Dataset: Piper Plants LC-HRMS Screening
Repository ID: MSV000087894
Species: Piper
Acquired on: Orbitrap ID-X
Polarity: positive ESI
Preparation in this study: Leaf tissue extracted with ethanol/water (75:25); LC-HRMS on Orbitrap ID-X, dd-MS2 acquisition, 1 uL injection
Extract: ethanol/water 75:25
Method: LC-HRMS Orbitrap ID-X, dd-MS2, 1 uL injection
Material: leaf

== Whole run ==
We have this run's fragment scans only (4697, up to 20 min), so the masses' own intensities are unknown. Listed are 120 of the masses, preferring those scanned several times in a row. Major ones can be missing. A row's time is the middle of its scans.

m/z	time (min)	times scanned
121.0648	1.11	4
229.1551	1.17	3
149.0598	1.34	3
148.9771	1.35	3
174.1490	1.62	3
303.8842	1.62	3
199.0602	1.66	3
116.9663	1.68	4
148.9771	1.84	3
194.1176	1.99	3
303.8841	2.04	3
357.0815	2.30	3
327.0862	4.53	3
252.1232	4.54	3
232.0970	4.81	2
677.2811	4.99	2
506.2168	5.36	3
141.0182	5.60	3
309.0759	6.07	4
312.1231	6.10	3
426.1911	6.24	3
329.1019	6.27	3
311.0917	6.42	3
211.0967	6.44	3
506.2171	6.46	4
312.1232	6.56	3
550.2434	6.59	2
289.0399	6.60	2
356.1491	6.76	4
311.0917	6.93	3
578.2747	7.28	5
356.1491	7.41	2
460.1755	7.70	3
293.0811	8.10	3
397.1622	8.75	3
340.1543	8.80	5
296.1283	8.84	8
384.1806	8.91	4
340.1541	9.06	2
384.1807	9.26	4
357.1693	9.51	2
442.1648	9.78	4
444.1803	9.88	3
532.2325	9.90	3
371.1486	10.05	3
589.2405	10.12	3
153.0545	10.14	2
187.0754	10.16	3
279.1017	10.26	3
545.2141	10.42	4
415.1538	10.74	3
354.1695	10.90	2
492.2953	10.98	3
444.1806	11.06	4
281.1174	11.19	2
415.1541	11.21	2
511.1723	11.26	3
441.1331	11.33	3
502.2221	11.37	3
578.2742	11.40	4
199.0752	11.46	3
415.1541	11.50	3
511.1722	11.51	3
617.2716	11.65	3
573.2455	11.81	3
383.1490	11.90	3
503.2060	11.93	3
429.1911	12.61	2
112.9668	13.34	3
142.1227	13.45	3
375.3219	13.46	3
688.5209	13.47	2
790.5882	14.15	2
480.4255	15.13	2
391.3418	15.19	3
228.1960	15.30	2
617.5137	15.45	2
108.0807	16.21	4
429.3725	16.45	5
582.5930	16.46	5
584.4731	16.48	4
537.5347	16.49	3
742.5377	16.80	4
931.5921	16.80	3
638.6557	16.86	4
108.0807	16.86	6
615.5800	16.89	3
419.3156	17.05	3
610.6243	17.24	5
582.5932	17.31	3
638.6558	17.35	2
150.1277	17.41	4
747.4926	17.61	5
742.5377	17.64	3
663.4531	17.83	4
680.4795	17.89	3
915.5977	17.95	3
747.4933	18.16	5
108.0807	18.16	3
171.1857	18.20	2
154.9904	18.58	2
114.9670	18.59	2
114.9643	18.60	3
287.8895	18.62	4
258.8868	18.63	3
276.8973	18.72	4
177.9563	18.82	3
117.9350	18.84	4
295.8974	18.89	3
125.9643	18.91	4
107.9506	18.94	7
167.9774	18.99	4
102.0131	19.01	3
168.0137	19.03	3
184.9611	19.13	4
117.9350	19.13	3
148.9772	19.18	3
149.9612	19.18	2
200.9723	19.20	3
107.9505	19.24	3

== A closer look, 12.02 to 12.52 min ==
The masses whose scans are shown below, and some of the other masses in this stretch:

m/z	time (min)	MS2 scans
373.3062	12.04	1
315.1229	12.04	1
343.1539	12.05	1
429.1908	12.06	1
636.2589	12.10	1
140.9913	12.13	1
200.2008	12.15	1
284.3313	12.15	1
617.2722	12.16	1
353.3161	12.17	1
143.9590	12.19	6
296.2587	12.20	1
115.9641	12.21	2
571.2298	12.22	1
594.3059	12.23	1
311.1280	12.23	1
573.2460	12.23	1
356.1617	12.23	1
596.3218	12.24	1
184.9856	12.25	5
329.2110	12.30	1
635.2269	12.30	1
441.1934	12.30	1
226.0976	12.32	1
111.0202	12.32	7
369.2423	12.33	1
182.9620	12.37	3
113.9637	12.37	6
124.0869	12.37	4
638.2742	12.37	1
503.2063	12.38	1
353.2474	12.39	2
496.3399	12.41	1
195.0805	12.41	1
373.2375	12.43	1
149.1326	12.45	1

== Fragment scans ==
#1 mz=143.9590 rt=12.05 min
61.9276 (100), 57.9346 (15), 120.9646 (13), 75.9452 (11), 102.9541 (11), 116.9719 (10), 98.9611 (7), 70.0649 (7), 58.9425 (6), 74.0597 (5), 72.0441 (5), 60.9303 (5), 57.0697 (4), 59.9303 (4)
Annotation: Likely inorganic or metal-containing ion. Confidence 0.80.

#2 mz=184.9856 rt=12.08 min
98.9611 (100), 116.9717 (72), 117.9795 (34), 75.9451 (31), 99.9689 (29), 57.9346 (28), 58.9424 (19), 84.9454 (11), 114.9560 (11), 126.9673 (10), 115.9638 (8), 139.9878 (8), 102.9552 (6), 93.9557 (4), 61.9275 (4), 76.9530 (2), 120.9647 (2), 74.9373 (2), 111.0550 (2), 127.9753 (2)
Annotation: Likely inorganic or metal-containing ion. Confidence 0.80.

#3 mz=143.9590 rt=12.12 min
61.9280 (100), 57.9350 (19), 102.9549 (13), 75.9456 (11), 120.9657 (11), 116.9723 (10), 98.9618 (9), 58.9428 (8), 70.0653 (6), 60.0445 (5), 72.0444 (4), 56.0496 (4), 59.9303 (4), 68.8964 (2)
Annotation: Likely inorganic or metal-containing ion. Confidence 0.80.

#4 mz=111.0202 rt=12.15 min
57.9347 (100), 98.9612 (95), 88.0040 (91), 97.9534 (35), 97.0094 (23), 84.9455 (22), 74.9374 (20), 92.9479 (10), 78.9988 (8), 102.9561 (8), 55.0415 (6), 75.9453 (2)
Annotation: Likely inorganic or metal-containing ion. Confidence 0.80.

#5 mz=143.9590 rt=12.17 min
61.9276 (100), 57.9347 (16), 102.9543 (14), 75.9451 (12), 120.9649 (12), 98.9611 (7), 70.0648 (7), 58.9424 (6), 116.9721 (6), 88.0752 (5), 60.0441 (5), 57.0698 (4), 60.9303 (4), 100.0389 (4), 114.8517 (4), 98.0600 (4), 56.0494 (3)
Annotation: Likely inorganic or metal-containing ion. Confidence 0.80.

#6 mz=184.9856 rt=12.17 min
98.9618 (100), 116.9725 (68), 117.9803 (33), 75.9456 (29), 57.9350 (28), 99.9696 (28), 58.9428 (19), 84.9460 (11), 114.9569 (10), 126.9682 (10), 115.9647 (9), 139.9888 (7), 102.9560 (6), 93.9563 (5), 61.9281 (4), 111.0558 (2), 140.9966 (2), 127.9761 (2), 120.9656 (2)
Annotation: Likely inorganic or metal-containing ion. Confidence 0.80.

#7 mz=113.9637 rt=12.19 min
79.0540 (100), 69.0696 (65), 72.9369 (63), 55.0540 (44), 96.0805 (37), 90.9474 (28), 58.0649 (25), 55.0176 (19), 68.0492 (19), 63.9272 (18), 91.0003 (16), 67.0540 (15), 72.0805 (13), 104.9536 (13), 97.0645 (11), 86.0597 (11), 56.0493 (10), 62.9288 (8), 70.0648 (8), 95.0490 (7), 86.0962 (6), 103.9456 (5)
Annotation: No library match. No formula scored well.

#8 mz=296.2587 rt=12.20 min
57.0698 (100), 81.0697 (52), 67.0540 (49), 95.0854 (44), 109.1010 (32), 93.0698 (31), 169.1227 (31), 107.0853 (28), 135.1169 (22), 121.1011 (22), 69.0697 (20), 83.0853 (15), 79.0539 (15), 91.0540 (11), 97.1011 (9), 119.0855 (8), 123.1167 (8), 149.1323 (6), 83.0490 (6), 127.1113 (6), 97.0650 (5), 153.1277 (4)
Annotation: The ion is C18H34NO2+. Confidence 0.99.
Peaks:
- 57.0698 C4H9+
- 67.0540 C5H7+
- 69.0697 C5H9+
- 79.0539 C6H7+
- 81.0697 C6H9+
- 83.0490 C5H7O+
- 83.0853 C6H11+
- 91.0540 C7H7+
- 93.0698 C7H9+
- 95.0854 C7H11+
- 97.0650 C6H9O+
- 97.1011 C7H13+
- 107.0853 C8H11+
- 109.1010 C8H13+
- 119.0855 C9H11+
- 121.1011 C9H13+
- 123.1167 C9H15+
- 127.1113 C8H15O+
- 135.1169 C10H15+
- 149.1323 C11H17+
- 153.1277 C10H17O+
- 169.1227 C10H17O2+

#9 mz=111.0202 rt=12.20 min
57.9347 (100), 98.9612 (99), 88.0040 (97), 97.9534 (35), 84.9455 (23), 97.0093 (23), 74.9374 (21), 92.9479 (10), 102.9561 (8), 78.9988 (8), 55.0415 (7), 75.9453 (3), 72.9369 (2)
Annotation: Likely inorganic or metal-containing ion. Confidence 0.80.

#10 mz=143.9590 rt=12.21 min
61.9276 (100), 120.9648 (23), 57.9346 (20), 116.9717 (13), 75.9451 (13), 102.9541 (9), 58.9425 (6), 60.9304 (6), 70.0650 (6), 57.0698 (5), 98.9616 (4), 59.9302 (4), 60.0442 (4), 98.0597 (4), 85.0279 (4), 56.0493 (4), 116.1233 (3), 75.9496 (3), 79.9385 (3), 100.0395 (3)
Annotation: Likely inorganic or metal-containing ion. Confidence 0.80.

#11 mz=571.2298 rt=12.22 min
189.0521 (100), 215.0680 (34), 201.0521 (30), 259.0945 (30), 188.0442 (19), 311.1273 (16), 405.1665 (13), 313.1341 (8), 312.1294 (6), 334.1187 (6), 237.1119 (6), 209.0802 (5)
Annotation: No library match. No formula scored well.

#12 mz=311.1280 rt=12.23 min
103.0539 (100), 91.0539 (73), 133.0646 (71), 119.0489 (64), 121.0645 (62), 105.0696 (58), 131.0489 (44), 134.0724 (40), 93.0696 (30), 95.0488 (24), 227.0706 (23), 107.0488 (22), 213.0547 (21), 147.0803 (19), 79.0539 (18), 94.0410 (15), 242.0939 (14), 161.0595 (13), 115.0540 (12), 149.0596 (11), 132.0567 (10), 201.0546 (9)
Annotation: The ion is C19H19O4+. Confidence 1.00.
Peaks:
- 79.0539 C6H7+
- 91.0539 C7H7+
- 93.0696 C7H9+
- 94.0410 C6H6O+•
- 95.0488 C6H7O+
- 103.0539 C8H7+
- 105.0696 C8H9+
- 107.0488 C7H7O+
- 115.0540 C9H7+
- 119.0489 C8H7O+
- 121.0645 C8H9O+
- 131.0489 C9H7O+
- 132.0567 C9H8O+•
- 133.0646 C9H9O+
- 134.0724 C9H10O+•
- 147.0803 C10H11O+
- 149.0596 C9H9O2+
- 161.0595 C10H9O2+
- 201.0546 C12H9O3+
- 213.0547 C13H9O3+ loss of C6H10O
- 227.0706 C14H11O3+ loss of C5H8O
- 242.0939 C15H14O3+•

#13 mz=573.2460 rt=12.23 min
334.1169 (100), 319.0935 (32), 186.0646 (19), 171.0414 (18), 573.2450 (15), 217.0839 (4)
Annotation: Ion formula probably C32H38NaO8+. Confidence 0.57.
Peaks:
- 171.0414 C9H8NaO2+
- 186.0646 C10H11NaO2+•
- 217.0839 C11H14NaO3+
- 319.0935 C18H16NaO4+
- 334.1169 C19H19NaO4+•
- 573.2450 precursor

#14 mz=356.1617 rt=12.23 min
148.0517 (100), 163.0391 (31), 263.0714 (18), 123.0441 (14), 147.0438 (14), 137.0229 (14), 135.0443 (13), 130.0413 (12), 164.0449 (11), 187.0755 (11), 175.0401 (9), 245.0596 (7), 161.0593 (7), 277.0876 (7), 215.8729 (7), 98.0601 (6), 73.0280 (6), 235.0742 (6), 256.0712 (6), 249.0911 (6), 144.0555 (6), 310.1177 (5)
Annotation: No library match. No formula scored well. By mass alone: 144.0555 C8H6N3+, 123.0441 C7H7O2+, 98.0601 C5H8NO+, 73.0280 C3H5O2+.

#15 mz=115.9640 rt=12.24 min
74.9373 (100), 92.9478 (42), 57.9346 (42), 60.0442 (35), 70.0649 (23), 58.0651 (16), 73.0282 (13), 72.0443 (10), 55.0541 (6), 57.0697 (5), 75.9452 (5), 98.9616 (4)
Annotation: Reads as nickel adduct ion (NiC2H4NO+). Confidence 0.86.

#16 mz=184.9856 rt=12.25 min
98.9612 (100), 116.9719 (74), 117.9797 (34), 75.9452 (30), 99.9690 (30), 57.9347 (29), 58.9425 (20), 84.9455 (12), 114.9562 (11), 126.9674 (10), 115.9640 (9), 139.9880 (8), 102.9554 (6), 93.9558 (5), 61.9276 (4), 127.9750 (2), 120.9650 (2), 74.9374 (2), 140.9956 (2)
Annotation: Likely inorganic or metal-containing ion. Confidence 0.80.

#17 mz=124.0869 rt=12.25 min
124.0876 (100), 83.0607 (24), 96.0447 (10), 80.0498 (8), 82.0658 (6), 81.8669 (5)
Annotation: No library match. No formula scored well. By mass alone: 83.0607 C4H7N2+, 80.0498 C5H6N+.

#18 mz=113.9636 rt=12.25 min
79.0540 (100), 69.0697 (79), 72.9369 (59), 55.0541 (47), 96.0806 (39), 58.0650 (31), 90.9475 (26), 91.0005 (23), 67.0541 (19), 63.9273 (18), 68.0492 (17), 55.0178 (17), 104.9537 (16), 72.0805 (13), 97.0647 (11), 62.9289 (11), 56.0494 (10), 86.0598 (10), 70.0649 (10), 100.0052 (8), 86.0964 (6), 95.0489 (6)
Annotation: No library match. No formula scored well.

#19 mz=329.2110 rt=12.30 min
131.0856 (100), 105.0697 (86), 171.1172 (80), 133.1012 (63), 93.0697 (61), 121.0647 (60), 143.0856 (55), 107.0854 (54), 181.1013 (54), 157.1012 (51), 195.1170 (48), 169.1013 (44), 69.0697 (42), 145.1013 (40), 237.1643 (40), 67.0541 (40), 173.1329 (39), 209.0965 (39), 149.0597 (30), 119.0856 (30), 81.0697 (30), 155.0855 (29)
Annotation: The ion is C21H29O3+. Confidence 1.00.
Peaks:
- 67.0541 C5H7+
- 69.0697 C5H9+
- 81.0697 C6H9+
- 93.0697 C7H9+
- 105.0697 C8H9+
- 107.0854 C8H11+
- 119.0856 C9H11+
- 121.0647 C8H9O+
- 131.0856 C10H11+
- 133.1012 C10H13+
- 143.0856 C11H11+
- 145.1013 C11H13+
- 149.0597 C9H9O2+
- 155.0855 C12H11+
- 157.1012 C12H13+
- 169.1013 C13H13+
- 171.1172 C13H15+
- 173.1329 C13H17+
- 181.1013 C14H13+
- 195.1170 C15H15+

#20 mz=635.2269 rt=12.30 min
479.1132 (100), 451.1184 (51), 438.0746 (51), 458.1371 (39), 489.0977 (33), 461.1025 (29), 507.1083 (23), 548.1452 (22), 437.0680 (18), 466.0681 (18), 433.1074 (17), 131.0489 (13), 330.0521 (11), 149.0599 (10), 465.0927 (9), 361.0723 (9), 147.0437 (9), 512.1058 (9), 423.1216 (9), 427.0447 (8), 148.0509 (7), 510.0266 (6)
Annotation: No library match. No formula scored well.

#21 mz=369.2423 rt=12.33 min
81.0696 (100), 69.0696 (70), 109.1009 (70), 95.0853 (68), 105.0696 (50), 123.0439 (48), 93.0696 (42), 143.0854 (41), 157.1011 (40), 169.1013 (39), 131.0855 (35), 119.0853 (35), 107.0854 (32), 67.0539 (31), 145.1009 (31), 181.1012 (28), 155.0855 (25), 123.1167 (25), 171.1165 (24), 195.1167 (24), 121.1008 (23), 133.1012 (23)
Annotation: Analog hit: cholic acid | CC(CCC(=O)O)C1CCC2C3C(O)CC4CC(O)CCC4(C)C3CC(O)C12C | [M+H-2H2O]+ | delta -4.0313 | -H4. 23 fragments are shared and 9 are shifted. Ion formula C24H33O3+. The link is tentative.
Peaks:
- 67.0539 C5H7+
- 69.0696 C5H9+
- 81.0696 C6H9+
- 93.0696 C7H9+
- 95.0853 C7H11+
- 105.0696 C8H9+
- 107.0854 C8H11+
- 109.1009 C8H13+
- 119.0853 C9H11+
- 121.1008 C9H13+
- 131.0855 C10H11+
- 133.1012 C10H13+
- 143.0854 C11H11+
- 145.1009 C11H13+
- 155.0855 C12H11+
- 157.1011 C12H13+
- 169.1013 C13H13+
- 171.1165 C13H15+
- 181.1012 C14H13+
- 195.1167 C15H15+

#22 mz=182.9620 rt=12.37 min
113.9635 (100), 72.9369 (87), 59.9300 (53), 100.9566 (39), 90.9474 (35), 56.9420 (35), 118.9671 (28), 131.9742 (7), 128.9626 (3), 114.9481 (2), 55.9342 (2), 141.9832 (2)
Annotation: Likely inorganic or metal-containing ion. Confidence 0.80.

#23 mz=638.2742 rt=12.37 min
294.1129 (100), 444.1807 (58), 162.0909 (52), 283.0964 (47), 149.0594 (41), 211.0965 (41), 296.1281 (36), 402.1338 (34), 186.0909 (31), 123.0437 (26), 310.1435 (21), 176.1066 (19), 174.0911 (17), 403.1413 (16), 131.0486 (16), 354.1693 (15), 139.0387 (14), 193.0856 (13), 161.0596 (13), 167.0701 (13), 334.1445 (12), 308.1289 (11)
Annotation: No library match. No formula scored well. By mass alone: 167.0701 C9H11O3+, 139.0387 C7H7O3+, 123.0437 C7H7O2+.

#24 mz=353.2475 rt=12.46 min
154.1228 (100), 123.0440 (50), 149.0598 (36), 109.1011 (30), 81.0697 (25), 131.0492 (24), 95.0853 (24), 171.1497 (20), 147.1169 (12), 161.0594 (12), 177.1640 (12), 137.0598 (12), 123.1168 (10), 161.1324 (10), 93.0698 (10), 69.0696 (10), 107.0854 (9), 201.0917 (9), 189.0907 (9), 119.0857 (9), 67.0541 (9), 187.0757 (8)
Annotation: The ion is C24H33O2+. Confidence 0.99.
Peaks:
- 67.0541 C5H7+
- 69.0696 C5H9+
- 81.0697 C6H9+
- 93.0698 C7H9+
- 95.0853 C7H11+
- 107.0854 C8H11+
- 109.1011 C8H13+
- 119.0857 C9H11+
- 123.0440 C7H7O2+
- 123.1168 C9H15+
- 131.0492 C9H7O+
- 137.0598 C8H9O2+
- 147.1169 C11H15+
- 149.0598 C9H9O2+
- 161.0594 C10H9O2+
- 161.1324 C12H17+
- 177.1640 C13H21+
- 187.0757 C12H11O2+
- 189.0907 C12H13O2+

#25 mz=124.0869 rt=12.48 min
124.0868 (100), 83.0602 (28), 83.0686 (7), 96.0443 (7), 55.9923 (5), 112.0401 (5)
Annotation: The ion is C6H10N3+. Confidence 0.99.
Peaks:
- 83.0602 C4H7N2+ loss of C2H3N
- 124.0868 precursor

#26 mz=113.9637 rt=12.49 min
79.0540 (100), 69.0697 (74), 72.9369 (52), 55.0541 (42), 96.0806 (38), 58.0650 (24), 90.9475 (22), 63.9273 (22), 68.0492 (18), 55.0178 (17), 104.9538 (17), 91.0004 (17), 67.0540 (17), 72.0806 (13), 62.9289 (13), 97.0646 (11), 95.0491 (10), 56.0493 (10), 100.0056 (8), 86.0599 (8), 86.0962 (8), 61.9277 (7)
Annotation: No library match. No formula scored well.

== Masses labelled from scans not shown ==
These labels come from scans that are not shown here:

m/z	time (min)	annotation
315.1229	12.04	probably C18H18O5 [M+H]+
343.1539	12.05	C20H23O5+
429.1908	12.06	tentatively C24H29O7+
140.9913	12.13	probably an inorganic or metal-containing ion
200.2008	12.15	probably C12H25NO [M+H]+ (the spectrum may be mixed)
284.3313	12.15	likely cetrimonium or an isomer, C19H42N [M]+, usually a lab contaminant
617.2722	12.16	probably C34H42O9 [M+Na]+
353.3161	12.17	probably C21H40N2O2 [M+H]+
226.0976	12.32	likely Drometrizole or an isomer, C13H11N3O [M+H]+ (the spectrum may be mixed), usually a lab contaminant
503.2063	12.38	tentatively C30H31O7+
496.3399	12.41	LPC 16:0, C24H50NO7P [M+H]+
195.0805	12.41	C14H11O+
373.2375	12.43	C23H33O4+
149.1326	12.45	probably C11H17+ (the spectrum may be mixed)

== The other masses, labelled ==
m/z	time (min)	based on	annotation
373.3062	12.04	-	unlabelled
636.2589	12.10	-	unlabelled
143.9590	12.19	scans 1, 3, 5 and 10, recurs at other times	probably an inorganic or metal-containing ion (perhaps background, or a peak's tail)
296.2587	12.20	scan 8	C18H34NO2+
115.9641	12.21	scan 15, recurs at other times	probably a nickel adduct ion (perhaps background, or a peak's tail)
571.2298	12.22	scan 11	unlabelled
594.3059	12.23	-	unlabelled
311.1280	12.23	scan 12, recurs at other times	C19H19O4+ (perhaps background, or a peak's tail)
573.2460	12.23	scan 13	tentatively C32H38NaO8+
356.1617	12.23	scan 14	unlabelled
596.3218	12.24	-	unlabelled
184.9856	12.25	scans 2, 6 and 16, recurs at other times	probably an inorganic or metal-containing ion (perhaps background, or a peak's tail)
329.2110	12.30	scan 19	C21H29O3+
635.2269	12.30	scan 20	unlabelled
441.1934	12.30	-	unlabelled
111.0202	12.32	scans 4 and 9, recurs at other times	probably an inorganic or metal-containing ion (perhaps background, or a peak's tail)
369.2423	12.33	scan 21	C24H33O3+
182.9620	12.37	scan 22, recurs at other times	probably an inorganic or metal-containing ion (perhaps background, or a peak's tail)
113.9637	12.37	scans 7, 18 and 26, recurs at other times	unlabelled (perhaps background, or a peak's tail)
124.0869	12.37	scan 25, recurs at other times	C6H10N3+ (perhaps background, or a peak's tail)
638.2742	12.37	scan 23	unlabelled
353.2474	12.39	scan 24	C24H33O2+